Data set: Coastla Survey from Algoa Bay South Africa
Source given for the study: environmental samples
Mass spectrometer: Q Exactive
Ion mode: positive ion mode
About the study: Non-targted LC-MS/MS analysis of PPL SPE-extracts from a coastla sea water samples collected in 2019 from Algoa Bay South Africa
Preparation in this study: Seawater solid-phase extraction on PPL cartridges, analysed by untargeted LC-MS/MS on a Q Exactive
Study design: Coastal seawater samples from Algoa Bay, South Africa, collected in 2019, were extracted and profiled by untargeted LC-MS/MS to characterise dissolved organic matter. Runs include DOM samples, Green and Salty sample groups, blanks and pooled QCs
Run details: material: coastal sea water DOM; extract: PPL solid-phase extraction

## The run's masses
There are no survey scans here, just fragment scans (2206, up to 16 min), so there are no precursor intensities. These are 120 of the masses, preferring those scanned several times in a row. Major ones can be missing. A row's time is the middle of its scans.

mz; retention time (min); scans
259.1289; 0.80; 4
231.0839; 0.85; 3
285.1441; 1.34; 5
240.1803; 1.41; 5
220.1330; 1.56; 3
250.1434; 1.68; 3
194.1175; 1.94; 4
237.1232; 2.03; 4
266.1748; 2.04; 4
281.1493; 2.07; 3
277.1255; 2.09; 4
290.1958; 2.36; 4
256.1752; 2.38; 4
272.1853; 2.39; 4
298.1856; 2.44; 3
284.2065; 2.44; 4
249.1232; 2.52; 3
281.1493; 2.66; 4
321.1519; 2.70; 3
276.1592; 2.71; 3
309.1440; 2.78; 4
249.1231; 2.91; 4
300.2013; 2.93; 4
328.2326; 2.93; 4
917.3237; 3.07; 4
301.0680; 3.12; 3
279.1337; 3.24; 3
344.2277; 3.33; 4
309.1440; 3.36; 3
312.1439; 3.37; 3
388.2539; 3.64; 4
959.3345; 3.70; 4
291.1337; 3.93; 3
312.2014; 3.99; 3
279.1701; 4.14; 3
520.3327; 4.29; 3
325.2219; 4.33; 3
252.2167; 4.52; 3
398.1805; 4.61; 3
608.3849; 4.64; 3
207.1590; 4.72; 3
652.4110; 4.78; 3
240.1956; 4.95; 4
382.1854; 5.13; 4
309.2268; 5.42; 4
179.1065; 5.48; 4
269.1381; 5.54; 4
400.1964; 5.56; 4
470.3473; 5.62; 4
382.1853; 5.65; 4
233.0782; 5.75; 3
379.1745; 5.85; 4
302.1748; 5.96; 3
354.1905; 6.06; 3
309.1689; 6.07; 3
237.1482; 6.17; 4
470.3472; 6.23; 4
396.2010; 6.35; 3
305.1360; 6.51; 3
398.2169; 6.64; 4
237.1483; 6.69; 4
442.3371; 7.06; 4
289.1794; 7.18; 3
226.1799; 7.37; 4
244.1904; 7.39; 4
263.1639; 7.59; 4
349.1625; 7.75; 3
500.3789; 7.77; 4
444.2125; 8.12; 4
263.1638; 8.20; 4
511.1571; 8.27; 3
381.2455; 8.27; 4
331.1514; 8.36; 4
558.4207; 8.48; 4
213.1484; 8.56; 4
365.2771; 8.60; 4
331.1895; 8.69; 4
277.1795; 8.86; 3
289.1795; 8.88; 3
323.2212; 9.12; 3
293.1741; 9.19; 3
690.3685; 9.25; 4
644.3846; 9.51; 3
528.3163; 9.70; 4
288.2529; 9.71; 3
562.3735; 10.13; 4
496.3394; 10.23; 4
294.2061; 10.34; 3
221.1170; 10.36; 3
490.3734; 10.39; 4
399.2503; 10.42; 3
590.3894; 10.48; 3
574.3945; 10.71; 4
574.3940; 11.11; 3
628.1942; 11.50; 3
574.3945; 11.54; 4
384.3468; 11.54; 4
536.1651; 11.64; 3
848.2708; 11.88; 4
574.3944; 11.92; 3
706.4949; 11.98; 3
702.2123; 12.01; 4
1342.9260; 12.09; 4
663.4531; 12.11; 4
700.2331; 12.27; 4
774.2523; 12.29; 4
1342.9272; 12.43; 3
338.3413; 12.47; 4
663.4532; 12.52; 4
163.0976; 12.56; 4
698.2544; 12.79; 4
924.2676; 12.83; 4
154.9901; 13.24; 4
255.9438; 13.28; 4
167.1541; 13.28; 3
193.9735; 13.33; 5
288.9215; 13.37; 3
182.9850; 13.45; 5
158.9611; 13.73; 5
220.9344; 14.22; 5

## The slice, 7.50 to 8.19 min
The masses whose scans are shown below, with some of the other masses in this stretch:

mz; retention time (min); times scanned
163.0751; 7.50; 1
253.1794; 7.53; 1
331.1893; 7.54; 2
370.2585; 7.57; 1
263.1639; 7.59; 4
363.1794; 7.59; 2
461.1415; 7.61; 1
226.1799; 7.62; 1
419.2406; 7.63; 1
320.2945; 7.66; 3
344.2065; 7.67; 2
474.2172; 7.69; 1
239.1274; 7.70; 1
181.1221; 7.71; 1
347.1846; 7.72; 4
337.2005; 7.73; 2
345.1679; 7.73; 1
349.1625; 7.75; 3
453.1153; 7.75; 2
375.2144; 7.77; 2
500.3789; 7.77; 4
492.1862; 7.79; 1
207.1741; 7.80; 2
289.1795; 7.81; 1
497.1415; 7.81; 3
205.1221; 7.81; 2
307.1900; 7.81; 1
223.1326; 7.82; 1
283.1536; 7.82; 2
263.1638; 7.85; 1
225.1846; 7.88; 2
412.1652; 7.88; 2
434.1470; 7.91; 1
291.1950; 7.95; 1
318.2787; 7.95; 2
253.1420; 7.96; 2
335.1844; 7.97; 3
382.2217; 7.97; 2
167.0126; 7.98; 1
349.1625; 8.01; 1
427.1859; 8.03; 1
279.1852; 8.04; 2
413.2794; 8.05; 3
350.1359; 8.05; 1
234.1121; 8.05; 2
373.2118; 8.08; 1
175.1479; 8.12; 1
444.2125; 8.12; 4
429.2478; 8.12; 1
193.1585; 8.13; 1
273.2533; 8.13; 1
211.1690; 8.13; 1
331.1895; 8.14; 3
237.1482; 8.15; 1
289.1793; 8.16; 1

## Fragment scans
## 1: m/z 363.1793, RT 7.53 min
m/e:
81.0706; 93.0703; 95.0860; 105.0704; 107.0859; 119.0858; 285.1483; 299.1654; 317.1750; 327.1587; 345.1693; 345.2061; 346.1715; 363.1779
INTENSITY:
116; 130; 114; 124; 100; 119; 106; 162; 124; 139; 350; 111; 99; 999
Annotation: Neutral losses: H2O to 345.1693, 2 H2O to 327.1587, CH2O2 to 317.1750, CH2O2 + H2O to 299.1654. Small ions: 119.0858 C9H11+, 107.0859 C8H11+, 105.0704 C8H9+, 95.0860 C7H11+, 93.0703 C7H9+, 81.0706 C6H9+.

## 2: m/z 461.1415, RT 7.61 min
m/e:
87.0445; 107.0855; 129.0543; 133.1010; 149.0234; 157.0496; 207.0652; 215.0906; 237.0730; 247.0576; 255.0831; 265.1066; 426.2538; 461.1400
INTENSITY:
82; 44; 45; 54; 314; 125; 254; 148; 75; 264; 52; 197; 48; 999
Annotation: Small ions: 149.0234 C8H5O3+, 107.0855 C8H11+, 87.0445 C4H7O2+. Possible markers: 149.0234 (phthalate).

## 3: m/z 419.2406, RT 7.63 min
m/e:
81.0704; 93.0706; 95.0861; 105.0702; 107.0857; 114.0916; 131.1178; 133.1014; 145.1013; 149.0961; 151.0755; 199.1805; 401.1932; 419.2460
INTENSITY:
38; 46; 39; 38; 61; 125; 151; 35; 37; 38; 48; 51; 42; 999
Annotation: Small ions: 149.0961 C10H13O+, 145.1013 C11H13+, 133.1014 C10H13+, 131.1178 C6H15N2O+, 114.0916 C6H12NO+, 107.0857 C8H11+, 105.0702 C8H9+, 95.0861 C7H11+, 93.0706 C7H9+, 81.0704 C6H9+.

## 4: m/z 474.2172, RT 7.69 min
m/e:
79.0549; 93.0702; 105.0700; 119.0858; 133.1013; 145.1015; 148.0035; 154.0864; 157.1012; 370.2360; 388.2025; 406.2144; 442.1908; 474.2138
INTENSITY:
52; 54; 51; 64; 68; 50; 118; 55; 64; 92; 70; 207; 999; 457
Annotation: Small ions: 157.1012 C12H13+, 154.0864 C8H12NO2+, 145.1015 C11H13+, 133.1013 C10H13+, 119.0858 C9H11+, 105.0700 C8H9+, 93.0702 C7H9+, 79.0549 C6H7+.

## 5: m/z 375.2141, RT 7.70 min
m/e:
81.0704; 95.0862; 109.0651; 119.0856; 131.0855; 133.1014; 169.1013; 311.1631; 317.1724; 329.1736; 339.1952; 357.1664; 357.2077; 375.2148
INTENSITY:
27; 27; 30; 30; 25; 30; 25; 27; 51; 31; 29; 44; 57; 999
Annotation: C20H32NaO5+; most likely C20H32O5 as [M+Na]+. No structure assigned. Confidence 0.90.
Assigned peaks:
  81.0704: C6H9+
  95.0862: C7H11+
  109.0651: C7H9O+
  119.0856: C9H11+
  131.0855: C10H11+
  133.1014: C10H13+
  169.1013: C13H13+
  317.1724: C17H26NaO4+ (C3H6O lost)
  329.1736: C18H26NaO4+ (C2H6O lost)
  375.2148: C20H32NaO5+ precursor

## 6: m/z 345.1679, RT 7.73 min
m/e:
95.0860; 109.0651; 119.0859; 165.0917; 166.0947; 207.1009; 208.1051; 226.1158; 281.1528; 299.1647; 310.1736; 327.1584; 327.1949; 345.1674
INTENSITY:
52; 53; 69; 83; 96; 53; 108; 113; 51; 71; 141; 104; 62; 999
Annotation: Neutral losses: H2O to 327.1584, CH2O2 to 299.1647, CH2O2 + H2O to 281.1528. Small ions: 165.0917 C10H13O2+, 119.0859 C9H11+, 109.0651 C7H9O+, 95.0860 C7H11+.

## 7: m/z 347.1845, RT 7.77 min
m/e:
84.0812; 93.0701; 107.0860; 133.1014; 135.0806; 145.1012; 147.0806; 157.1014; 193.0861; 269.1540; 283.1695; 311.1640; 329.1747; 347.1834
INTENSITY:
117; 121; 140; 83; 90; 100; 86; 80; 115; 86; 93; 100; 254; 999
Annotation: Neutral losses: H2O to 329.1747, 2 H2O to 311.1640, CH2O2 + H2O to 283.1695. Small ions: 157.1014 C12H13+, 145.1012 C11H13+, 135.0806 C9H11O+, 133.1014 C10H13+, 107.0860 C8H11+, 93.0701 C7H9+, 84.0812 C5H10N+. Possible markers: 84.0812 (lysine or pipecolate immonium).

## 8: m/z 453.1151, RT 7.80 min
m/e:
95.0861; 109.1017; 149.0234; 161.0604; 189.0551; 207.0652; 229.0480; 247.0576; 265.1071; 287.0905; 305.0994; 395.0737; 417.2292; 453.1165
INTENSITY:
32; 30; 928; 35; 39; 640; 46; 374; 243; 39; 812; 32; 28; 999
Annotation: C22H22NaO9+; most likely C22H22O9 as [M+Na]+. No structure assigned. Confidence 0.98.
Assigned peaks:
  149.0234: C8H5O3+
  189.0551: C11H9O3+
  207.0652: C11H11O4+
  229.0480: C11H10NaO4+
  247.0576: C11H12NaO5+
  265.1071: C14H17O5+ (C8H5NaO4 lost)
  287.0905: C14H16NaO5+ (C8H6O4 lost)
  305.0994: C14H18NaO6+ (C8H4O3 lost)
  453.1165: C22H22NaO9+ precursor

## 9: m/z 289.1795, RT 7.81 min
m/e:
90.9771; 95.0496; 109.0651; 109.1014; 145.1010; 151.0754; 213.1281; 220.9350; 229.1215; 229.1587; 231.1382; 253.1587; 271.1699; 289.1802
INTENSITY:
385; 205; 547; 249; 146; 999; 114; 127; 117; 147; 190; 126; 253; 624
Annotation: Composition C18H25O3+; not identified further. Confidence 1.00.
Assigned peaks:
  95.0496: C6H7O+ (C12H18O2 lost)
  109.0651: C7H9O+ (C11H16O2 lost)
  109.1014: C8H13+ (C10H12O3 lost)
  145.1010: C11H13+ (C7H12O3 lost)
  151.0754: C9H11O2+ (C9H14O lost)
  213.1281: C15H17O+ (C3H8O2 lost)
  229.1587: C16H21O+ (C2H4O2 lost)
  231.1382: C15H19O2+ (C3H6O lost)
  253.1587: C18H21O+ (2 H2O lost)
  271.1699: C18H23O2+ (H2O lost)
  289.1802: C18H25O3+ precursor

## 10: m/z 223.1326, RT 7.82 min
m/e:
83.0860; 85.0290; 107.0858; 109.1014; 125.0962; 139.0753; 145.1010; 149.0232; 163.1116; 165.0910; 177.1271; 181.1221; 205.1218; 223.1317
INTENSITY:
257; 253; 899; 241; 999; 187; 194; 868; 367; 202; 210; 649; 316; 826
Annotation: Neutral losses: H2O to 205.1218, C2H2O to 181.1221, CH2O2 to 177.1271, C2H4O2 to 163.1116. Small ions: 145.1010 C11H13+, 125.0962 C8H13O+, 109.1014 C8H13+, 107.0858 C8H11+, 85.0290 C4H5O2+, 83.0860 C6H11+.

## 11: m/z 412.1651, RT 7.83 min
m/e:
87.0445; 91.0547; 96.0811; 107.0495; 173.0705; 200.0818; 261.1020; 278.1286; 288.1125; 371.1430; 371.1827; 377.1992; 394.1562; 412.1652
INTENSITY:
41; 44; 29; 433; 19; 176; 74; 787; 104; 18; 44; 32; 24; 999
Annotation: C25H21N3O3, seen as [M+H]+; assigned to Coelenteramide, O=C(Cc1ccc(O)cc1)Nc1ncc(-c2ccc(O)cc2)nc1Cc1ccccc1. Confidence 0.98. Class: Benzene and substituted derivatives.
Chance of each structure for C25H21N3O3 [M+H]+:
  Coelenteramide, O=C(Cc1ccc(O)cc1)Nc1ncc(-c2ccc(O)cc2)nc1Cc1ccccc1: 0.98
  other: 0.02
Assigned peaks:
  87.0445: C4H7O2+
  91.0547: C7H7+ benzyl/tropylium
  107.0495: C7H7O+ hydroxybenzyl
  200.0818: C11H10N3O+
  261.1020: C17H13N2O+ (C8H9NO2 lost)
  278.1286: C17H16N3O+ (C8H6O2 lost)
  412.1652: C25H22N3O3+ precursor

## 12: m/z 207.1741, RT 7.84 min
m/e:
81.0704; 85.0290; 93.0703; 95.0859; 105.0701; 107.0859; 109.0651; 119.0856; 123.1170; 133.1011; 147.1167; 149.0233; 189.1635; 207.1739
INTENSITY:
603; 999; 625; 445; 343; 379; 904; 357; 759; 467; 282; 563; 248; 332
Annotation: Composition C14H23O+; not identified further. Confidence 1.00.
Assigned peaks:
  81.0704: C6H9+ (C8H14O lost)
  93.0703: C7H9+ (C7H14O lost)
  95.0859: C7H11+ (C7H12O lost)
  105.0701: C8H9+ (C6H14O lost)
  107.0859: C8H11+ (C6H12O lost)
  109.0651: C7H9O+ (C7H14 lost)
  119.0856: C9H11+ (C5H12O lost)
  123.1170: C9H15+ (C5H8O lost)
  133.1011: C10H13+ (C4H10O lost)
  147.1167: C11H15+ (C3H8O lost)
  189.1635: C14H21+ (H2O lost)
  207.1739: C14H23O+ precursor

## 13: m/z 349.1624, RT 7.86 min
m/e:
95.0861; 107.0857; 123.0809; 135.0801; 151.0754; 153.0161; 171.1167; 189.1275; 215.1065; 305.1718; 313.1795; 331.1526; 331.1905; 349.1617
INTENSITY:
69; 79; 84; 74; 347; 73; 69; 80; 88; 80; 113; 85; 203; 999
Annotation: Neutral losses: H2O to 331.1526. Small ions: 171.1167 C13H15+, 123.0809 C8H11O+, 107.0857 C8H11+, 95.0861 C7H11+.

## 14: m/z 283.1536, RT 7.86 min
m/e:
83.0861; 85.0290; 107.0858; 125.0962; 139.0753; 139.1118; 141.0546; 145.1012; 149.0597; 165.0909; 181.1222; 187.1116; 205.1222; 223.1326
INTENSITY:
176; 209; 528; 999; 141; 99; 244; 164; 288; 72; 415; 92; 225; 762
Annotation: C15H23O5+; most likely C15H22O5 as [M+H]+. No structure assigned. Confidence 0.89.
Assigned peaks:
  83.0861: C6H11+
  85.0290: C4H5O2+ (C11H18O3 lost)
  107.0858: C8H11+ (C7H12O5 lost)
  125.0962: C8H13O+ (C7H10O4 lost)
  139.0753: C8H11O2+ (C7H12O3 lost)
  139.1118: C9H15O+ (C6H8O4 lost)
  141.0546: C7H9O3+ (C8H14O2 lost)
  145.1012: C11H13+ (C4H10O5 lost)
  149.0597: C9H9O2+ (C6H14O3 lost)
  165.0909: C10H13O2+ (C5H10O3 lost)
  181.1222: C11H17O2+ (C4H6O3 lost)
  187.1116: C13H15O+
  205.1222: C13H17O2+ (C2H6O3 lost)
  223.1326: C13H19O3+ (C2H4O2 lost)

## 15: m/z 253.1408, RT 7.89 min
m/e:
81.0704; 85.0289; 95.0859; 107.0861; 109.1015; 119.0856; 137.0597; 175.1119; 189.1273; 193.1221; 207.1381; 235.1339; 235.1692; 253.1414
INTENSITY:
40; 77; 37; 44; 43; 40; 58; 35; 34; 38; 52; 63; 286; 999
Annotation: Tentative composition C12H22NaO4+. This spectrum alone may not be enough to confirm it. Confidence 0.74.
Assigned peaks:
  81.0704: C6H9+ (C6H13NaO4 lost)
  85.0289: C4H5O2+ (C8H17NaO2 lost)
  95.0859: C7H11+ (C5H11NaO4 lost)
  107.0861: C8H11+
  109.1015: C8H13+ (C4H9NaO4 lost)
  119.0856: C9H11+
  137.0597: C8H9O2+
  175.1119: C12H15O+
  193.1221: C12H17O2+
  253.1414: C12H22NaO4+ precursor

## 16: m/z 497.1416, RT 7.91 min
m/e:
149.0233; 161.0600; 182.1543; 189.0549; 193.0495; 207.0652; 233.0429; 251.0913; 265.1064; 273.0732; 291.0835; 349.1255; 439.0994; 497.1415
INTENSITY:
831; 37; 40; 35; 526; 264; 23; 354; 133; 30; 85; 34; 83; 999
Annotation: C24H26NaO10+; most likely C24H26O10 as [M+Na]+. No structure assigned. Confidence 0.99.
Assigned peaks:
  149.0233: C8H5O3+
  161.0600: C10H9O2+
  189.0549: C11H9O3+
  193.0495: C10H9O4+
  207.0652: C11H11O4+
  251.0913: C13H15O5+
  497.1415: C24H26NaO10+ precursor

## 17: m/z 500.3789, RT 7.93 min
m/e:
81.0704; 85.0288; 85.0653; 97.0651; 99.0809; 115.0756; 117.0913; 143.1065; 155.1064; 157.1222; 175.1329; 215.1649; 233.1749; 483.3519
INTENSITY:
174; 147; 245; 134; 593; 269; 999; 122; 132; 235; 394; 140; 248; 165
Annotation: [M+NH4]+ of C24H50O9; probably PPG (8), CC(O)COC(C)COC(C)COC(C)COC(C)COC(C)COC(C)COC(C)CO or a near isomer. Confidence 0.75.
Chance of each structure for C24H50O9 [M+NH4]+:
  PPG (8), CC(O)COC(C)COC(C)COC(C)COC(C)COC(C)COC(C)COC(C)CO: 0.43
  other: 0.57
Assigned peaks:
  81.0704: C6H9+
  85.0288: C4H5O2+
  85.0653: C5H9O+
  97.0651: C6H9O+
  99.0809: C6H11O+
  115.0756: C6H11O2+
  117.0913: C6H13O2+
  143.1065: C8H15O2+
  155.1064: C9H15O2+
  157.1222: C9H17O2+
  175.1329: C9H19O3+
  215.1649: C12H23O3+
  233.1749: C12H25O4+

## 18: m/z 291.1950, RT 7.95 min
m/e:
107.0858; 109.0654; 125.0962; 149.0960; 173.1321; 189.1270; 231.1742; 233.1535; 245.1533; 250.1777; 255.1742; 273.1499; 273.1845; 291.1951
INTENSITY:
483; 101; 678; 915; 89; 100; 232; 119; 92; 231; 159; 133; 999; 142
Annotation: Composition C18H27O3+; not identified further. Confidence 1.00.
Assigned peaks:
  107.0858: C8H11+ (C10H16O3 lost)
  109.0654: C7H9O+ (C11H18O2 lost)
  125.0962: C8H13O+ (C10H14O2 lost)
  149.0960: C10H13O+ (C8H14O2 lost)
  173.1321: C13H17+ (C5H10O3 lost)
  189.1270: C13H17O+ (C5H10O2 lost)
  231.1742: C16H23O+ (C2H4O2 lost)
  233.1535: C15H21O2+ (C3H6O lost)
  245.1533: C16H21O2+ (C2H6O lost)
  255.1742: C18H23O+ (2 H2O lost)
  291.1951: C18H27O3+ precursor

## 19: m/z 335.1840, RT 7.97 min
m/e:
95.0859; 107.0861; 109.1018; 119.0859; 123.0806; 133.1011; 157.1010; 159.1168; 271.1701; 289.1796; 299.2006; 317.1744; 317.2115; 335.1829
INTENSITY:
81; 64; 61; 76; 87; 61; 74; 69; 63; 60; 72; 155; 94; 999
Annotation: Neutral losses: H2O to 317.1744, CH2O2 to 289.1796, CH2O2 + H2O to 271.1701. Small ions: 159.1168 C12H15+, 133.1011 C10H13+, 123.0806 C8H11O+, 119.0859 C9H11+, 109.1018 C8H13+, 107.0861 C8H11+, 95.0859 C7H11+.

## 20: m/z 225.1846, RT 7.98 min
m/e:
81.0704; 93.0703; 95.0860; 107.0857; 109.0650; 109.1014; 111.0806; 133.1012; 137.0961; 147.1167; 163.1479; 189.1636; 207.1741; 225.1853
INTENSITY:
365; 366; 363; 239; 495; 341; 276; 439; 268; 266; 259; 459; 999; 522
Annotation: Composition C14H25O2+; not identified further. Confidence 1.00.
Assigned peaks:
  81.0704: C6H9+ (C8H16O2 lost)
  93.0703: C7H9+ (C7H16O2 lost)
  95.0860: C7H11+ (C7H14O2 lost)
  107.0857: C8H11+ (C6H14O2 lost)
  109.0650: C7H9O+ (C7H16O lost)
  109.1014: C8H13+ (C6H12O2 lost)
  111.0806: C7H11O+ (C7H14O lost)
  137.0961: C9H13O+ (C5H12O lost)
  147.1167: C11H15+
  163.1479: C12H19+ (C2H6O2 lost)
  189.1636: C14H21+ (2 H2O lost)
  207.1741: C14H23O+ (H2O lost)
  225.1853: C14H25O2+ precursor

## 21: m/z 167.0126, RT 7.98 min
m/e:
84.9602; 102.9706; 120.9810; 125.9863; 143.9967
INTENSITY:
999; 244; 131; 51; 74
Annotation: Reads as inorganic or metal-containing ion. Confidence 0.80.

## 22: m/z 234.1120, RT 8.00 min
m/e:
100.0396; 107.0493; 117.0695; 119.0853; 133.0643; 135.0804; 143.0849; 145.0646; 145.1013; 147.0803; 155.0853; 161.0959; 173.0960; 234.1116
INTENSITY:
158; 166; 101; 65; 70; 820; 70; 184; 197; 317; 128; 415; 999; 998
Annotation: Small ions: 145.1013 C11H13+, 135.0804 C9H11O+, 107.0493 C7H7O+, 100.0396 C4H6NO2+.

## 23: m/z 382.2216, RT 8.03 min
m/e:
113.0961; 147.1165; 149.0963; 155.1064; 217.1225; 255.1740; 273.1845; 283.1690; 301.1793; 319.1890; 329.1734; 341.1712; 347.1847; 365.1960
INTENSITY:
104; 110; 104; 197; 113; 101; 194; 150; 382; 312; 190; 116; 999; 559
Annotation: C20H32NO6+; most likely C20H28O6 as [M+NH4]+. No structure assigned.

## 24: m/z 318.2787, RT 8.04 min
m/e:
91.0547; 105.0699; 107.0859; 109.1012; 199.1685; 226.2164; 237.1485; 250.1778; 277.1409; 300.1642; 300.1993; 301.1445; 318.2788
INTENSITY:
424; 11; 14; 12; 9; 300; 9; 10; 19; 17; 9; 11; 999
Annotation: C21H36NO+; most likely C21H36NO as [M]+. No structure assigned. Confidence 0.91.
Chance of each structure for C21H36NO [M]+:
  CC(=O)CCCCCCCCCC[N+](C)(C)Cc1ccccc1 (in silico): 0.18
  other: 0.82
Assigned peaks:
  91.0547: C7H7+
  226.2164: C14H28NO+ (C7H8 lost)
  318.2788: C21H36NO+ precursor

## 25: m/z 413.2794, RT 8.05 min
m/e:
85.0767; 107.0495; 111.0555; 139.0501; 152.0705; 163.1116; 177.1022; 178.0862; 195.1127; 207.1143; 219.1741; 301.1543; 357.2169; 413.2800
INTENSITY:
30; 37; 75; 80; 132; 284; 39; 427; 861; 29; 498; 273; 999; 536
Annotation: C25H37N2O3+; most likely C25H36N2O3 as [M+H]+. No structure assigned. Confidence 0.96.
Assigned peaks:
  111.0555: C5H7N2O+
  139.0501: C6H7N2O2+
  152.0705: C8H10NO2+
  163.1116: C11H15O+
  178.0862: C10H12NO2+
  195.1127: C10H15N2O2+
  219.1741: C15H23O+ (C10H14N2O2 lost)
  413.2800: C25H37N2O3+ precursor

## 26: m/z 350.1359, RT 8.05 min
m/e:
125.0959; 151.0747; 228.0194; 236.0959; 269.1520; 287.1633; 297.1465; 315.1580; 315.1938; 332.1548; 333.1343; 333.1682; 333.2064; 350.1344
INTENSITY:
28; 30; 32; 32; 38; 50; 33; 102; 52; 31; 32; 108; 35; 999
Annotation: Small ions: 125.0959 C8H13O+.

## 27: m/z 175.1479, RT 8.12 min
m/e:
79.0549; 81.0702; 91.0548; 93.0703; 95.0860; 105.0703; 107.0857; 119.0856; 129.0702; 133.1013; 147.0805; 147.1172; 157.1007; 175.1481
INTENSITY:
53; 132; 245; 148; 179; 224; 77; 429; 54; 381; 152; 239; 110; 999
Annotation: Composition C13H19+; not identified further. Confidence 1.00.
Assigned peaks:
  79.0549: C6H7+ (C7H12 lost)
  81.0702: C6H9+ (C7H10 lost)
  91.0548: C7H7+ (C6H12 lost)
  93.0703: C7H9+ (C6H10 lost)
  95.0860: C7H11+ (C6H8 lost)
  105.0703: C8H9+ (C5H10 lost)
  107.0857: C8H11+ (C5H8 lost)
  119.0856: C9H11+ (C4H8 lost)
  133.1013: C10H13+ (C3H6 lost)
  147.1172: C11H15+ (C2H4 lost)
  175.1481: C13H19+ precursor

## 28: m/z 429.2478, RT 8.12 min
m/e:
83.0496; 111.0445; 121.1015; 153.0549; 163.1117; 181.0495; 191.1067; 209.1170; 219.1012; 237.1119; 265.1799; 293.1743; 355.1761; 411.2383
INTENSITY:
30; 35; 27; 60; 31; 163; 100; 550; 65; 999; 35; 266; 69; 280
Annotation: C22H37O8+; most likely C22H36O8 as [M+H]+. No structure assigned. Confidence 0.91.
Assigned peaks:
  153.0549: C8H9O3+
  181.0495: C9H9O4+
  191.1067: C12H15O2+
  209.1170: C12H17O3+
  219.1012: C13H15O3+
  237.1119: C13H17O4+ (C9H20O4 lost)
  355.1761: C18H27O7+ (C4H10O lost)
  411.2383: C22H35O7+ (H2O lost)

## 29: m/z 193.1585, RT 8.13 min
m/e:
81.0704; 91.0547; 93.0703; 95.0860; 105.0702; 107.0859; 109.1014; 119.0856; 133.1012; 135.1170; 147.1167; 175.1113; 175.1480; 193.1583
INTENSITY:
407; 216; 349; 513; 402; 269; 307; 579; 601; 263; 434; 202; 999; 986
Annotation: Composition C13H21O+; not identified further. Possibly formed in the source. Confidence 1.00.
Assigned peaks:
  81.0704: C6H9+ (C7H12O lost)
  91.0547: C7H7+ (C6H14O lost)
  93.0703: C7H9+ (C6H12O lost)
  95.0860: C7H11+ (C6H10O lost)
  105.0702: C8H9+ (C5H12O lost)
  107.0859: C8H11+ (C5H10O lost)
  109.1014: C8H13+ (C5H8O lost)
  119.0856: C9H11+ (C4H10O lost)
  133.1012: C10H13+ (C3H8O lost)
  135.1170: C10H15+ (C3H6O lost)
  147.1167: C11H15+ (C2H6O lost)
  175.1480: C13H19+ (H2O lost)
  193.1583: C13H21O+ precursor

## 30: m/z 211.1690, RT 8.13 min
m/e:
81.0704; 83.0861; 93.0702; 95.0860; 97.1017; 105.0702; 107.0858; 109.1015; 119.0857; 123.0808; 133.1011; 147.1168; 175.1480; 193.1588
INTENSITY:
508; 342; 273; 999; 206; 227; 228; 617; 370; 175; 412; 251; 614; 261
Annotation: Composition C13H23O2+; not identified further. Confidence 1.00.
Assigned peaks:
  81.0704: C6H9+ (C7H14O2 lost)
  83.0861: C6H11+ (C7H12O2 lost)
  93.0702: C7H9+ (C6H14O2 lost)
  95.0860: C7H11+ (C6H12O2 lost)
  97.1017: C7H13+ (C6H10O2 lost)
  105.0702: C8H9+
  107.0858: C8H11+ (C5H12O2 lost)
  109.1015: C8H13+ (C5H10O2 lost)
  123.0808: C8H11O+ (C5H12O lost)
  133.1011: C10H13+
  147.1168: C11H15+
  175.1480: C13H19+ (2 H2O lost)
  193.1588: C13H21O+ (H2O lost)

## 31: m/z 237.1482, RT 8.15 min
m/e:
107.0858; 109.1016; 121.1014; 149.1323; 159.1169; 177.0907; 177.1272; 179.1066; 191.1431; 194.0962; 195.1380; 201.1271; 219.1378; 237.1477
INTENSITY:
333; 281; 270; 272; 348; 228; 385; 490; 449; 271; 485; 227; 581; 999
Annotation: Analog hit: Dihydroartemisinin | CC1CCC2C(C)C(O)OC3OC4(C)CCC1C32OO4 | [M+H-2H2O]+ | delta -12.0000 | -C. 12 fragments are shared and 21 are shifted. That gives C14H21O3+. The link is tentative.
Assigned peaks:
  107.0858: C8H11+ (C6H10O3 lost)
  109.1016: C8H13+ (C6H8O3 lost)
  121.1014: C9H13+ (C5H8O3 lost)
  149.1323: C11H17+ (C3H4O3 lost)
  159.1169: C12H15+ (C2H6O3 lost)
  177.1272: C12H17O+ (C2H4O2 lost)
  179.1066: C11H15O2+ (C3H6O lost)
  191.1431: C13H19O+ (CH2O2 lost)
  201.1271: C14H17O+ (2 H2O lost)
  219.1378: C14H19O2+ (H2O lost)
  237.1477: C14H21O3+ precursor

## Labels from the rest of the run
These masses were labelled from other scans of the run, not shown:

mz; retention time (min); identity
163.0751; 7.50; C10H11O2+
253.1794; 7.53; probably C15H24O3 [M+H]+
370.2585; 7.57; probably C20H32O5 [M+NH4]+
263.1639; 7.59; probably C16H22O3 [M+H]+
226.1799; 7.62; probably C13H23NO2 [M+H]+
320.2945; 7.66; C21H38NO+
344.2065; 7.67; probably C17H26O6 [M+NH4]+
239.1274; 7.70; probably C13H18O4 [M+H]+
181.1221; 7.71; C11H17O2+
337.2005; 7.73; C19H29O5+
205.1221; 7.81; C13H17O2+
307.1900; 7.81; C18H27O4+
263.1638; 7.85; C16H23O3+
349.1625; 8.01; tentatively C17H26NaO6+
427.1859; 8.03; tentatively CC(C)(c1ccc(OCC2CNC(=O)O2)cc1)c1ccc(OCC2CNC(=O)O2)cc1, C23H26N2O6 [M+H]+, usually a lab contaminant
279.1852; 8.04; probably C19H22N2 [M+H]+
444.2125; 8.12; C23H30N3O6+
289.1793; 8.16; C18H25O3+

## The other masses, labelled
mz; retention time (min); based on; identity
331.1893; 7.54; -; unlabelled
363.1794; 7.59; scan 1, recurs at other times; unlabelled (perhaps background, or a peak's tail)
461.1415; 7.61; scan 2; unlabelled
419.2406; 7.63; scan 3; unlabelled
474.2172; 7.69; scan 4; unlabelled
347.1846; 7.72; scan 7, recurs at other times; unlabelled (perhaps background, or a peak's tail)
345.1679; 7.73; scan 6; unlabelled
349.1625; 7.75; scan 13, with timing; probably [M+Na]+ of the molecule that gives 344.2065 (C17H26O6)
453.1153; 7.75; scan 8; probably C22H22O9 [M+Na]+
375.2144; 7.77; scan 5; probably C20H32O5 [M+Na]+
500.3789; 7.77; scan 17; likely PPG (8) or an isomer, C24H50O9 [M+NH4]+, usually a lab contaminant
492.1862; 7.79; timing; probably [M+NH4]+ of the molecule that gives 497.1415 (C24H26O10)
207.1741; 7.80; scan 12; C14H23O+
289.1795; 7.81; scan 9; C18H25O3+
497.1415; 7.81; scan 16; probably C24H26O10 [M+Na]+
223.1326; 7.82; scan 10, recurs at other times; unlabelled (perhaps background, or a peak's tail)
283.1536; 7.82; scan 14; probably C15H22O5 [M+H]+
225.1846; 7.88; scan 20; C14H25O2+
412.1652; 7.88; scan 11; Coelenteramide, C25H21N3O3 [M+H]+
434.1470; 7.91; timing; probably [M+Na]+ of the molecule that gives 412.1652 (Coelenteramide)
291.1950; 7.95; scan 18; C18H27O3+
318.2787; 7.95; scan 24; probably C21H36NO [M]+
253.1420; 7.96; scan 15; tentatively C12H22NaO4+
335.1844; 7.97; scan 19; unlabelled
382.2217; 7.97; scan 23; probably C20H28O6 [M+NH4]+
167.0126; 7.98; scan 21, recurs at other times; probably an inorganic or metal-containing ion (perhaps background, or a peak's tail)
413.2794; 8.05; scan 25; probably C25H36N2O3 [M+H]+
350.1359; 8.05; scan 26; unlabelled
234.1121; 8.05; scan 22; unlabelled
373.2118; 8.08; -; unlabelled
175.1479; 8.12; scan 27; C13H19+
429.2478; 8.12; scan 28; probably C22H36O8 [M+H]+
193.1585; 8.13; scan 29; C13H21O+
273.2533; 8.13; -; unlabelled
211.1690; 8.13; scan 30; C13H23O2+
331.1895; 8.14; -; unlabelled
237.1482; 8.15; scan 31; C14H21O3+

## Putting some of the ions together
- At 7.67 min, 2 masses probably come from one molecule, C17H26O6: 344.2065 [M+NH4]+ and 349.1625 [M+Na]+.
- At 7.81 min, 2 masses probably come from one molecule, C24H26O10: 497.1415 [M+Na]+ and 492.1862 [M+NH4]+.
- At 7.88 min, 2 masses probably come from one molecule, Coelenteramide (C25H21N3O3): 412.1652 [M+H]+ and 434.1470 [M+Na]+.